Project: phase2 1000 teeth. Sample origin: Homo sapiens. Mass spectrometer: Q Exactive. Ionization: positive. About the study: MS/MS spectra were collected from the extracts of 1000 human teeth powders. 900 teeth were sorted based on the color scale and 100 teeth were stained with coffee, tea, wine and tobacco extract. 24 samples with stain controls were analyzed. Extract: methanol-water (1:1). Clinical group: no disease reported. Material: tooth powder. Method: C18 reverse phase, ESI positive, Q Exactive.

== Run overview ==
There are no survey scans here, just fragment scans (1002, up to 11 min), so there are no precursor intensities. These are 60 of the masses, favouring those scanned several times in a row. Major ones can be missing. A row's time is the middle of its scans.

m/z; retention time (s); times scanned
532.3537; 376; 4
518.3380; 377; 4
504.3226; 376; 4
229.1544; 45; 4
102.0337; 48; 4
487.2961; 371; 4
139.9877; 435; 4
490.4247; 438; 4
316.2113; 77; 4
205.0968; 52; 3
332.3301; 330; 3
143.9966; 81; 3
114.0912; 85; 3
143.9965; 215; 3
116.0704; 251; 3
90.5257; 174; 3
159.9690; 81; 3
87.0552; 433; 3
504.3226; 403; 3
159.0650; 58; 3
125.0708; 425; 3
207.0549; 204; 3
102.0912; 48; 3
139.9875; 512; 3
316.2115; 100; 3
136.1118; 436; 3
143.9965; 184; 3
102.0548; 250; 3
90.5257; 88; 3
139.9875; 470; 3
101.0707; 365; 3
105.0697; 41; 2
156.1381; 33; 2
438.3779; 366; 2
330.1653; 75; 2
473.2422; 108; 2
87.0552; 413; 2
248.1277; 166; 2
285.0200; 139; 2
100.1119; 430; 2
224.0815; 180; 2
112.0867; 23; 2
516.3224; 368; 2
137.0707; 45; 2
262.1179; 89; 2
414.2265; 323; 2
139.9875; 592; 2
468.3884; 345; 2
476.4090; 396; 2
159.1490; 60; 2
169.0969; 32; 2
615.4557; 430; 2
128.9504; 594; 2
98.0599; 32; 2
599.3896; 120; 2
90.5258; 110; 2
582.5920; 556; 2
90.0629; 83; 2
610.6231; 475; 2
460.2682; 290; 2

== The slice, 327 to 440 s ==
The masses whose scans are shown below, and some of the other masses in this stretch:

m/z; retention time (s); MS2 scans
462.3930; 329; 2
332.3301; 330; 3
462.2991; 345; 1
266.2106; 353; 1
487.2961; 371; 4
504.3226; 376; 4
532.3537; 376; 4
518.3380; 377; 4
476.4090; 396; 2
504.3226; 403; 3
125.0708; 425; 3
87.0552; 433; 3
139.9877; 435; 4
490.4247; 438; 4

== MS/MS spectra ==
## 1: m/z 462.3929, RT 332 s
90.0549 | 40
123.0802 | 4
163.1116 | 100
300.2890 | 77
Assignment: Tentative composition C29H52NO3+.
Annotated peaks:
  300.2890 C18H38NO2+
  163.1116 C11H15O+
  90.0549 C3H8NO2+

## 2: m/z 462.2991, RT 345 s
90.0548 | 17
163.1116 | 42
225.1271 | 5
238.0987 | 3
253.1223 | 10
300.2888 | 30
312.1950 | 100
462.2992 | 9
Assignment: Best formula C30H39NO3 as [M+H]+; not identified further.
Annotated peaks:
  462.2992 C30H40NO3+ precursor
  312.1950 C20H26NO2+
  253.1223 C17H17O2+
  225.1271 C16H17O+
  163.1116 C11H15O+
  90.0548 C3H8NO2+

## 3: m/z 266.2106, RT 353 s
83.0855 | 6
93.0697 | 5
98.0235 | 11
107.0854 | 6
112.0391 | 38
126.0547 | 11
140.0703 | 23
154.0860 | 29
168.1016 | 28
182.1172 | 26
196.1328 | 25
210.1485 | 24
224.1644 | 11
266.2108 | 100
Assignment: Composition C16H28NO2+; not identified further.
Annotated peaks:
  266.2108 C16H28NO2+ precursor
  224.1644 C13H22NO2+ loss of C3H6
  210.1485 C12H20NO2+ loss of C4H8
  196.1328 C11H18NO2+ loss of C5H10
  182.1172 C10H16NO2+ loss of C6H12
  168.1016 C9H14NO2+ loss of C7H14
  154.0860 C8H12NO2+
  140.0703 C7H10NO2+
  126.0547 C6H8NO2+
  112.0391 C5H6NO2+
  107.0854 C8H11+
  98.0235 C4H4NO2+
  93.0697 C7H9+
  83.0855 C6H11+

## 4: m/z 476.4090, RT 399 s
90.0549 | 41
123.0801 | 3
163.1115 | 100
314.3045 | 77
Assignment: Tentative composition C30H54NO3+.
Annotated peaks:
  314.3045 C19H40NO2+
  163.1115 C11H15O+
  90.0549 C3H8NO2+

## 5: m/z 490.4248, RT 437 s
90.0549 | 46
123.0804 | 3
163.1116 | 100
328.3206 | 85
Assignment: Tentative composition C31H56NO3+. This ion alone may not settle the call.
Annotated peaks:
  328.3206 C20H42NO2+
  163.1116 C11H15O+
  90.0549 C3H8NO2+

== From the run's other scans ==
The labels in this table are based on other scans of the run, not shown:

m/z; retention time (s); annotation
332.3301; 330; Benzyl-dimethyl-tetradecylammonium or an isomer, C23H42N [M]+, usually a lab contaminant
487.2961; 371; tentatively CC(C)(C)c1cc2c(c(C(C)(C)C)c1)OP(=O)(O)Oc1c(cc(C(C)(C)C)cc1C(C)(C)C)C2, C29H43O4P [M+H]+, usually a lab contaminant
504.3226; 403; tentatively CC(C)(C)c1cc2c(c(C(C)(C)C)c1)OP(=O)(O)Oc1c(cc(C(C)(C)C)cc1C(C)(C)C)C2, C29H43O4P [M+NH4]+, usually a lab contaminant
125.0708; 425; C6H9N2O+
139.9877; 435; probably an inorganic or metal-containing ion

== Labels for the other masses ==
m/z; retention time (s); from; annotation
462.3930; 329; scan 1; tentatively C29H52NO3+
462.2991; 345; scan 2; probably C30H39NO3 [M+H]+
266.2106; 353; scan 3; C16H28NO2+
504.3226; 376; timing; probably [M+NH4]+ of the molecule that gives 487.2961 (C29H43O4P), usually a lab contaminant
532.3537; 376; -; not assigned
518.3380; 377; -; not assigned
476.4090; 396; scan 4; tentatively C30H54NO3+
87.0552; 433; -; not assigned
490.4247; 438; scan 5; tentatively C31H56NO3+

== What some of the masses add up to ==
- At 371 s, 2 masses probably come from one molecule, tentatively CC(C)(C)c1cc2c(c(C(C)(C)C)c1)OP(=O)(O)Oc1c(cc(C(C)(C)C)cc1C(C)(C)C)C2 (C29H43O4P), usually a lab contaminant: 487.2961 [M+H]+ and 504.3226 [M+NH4]+.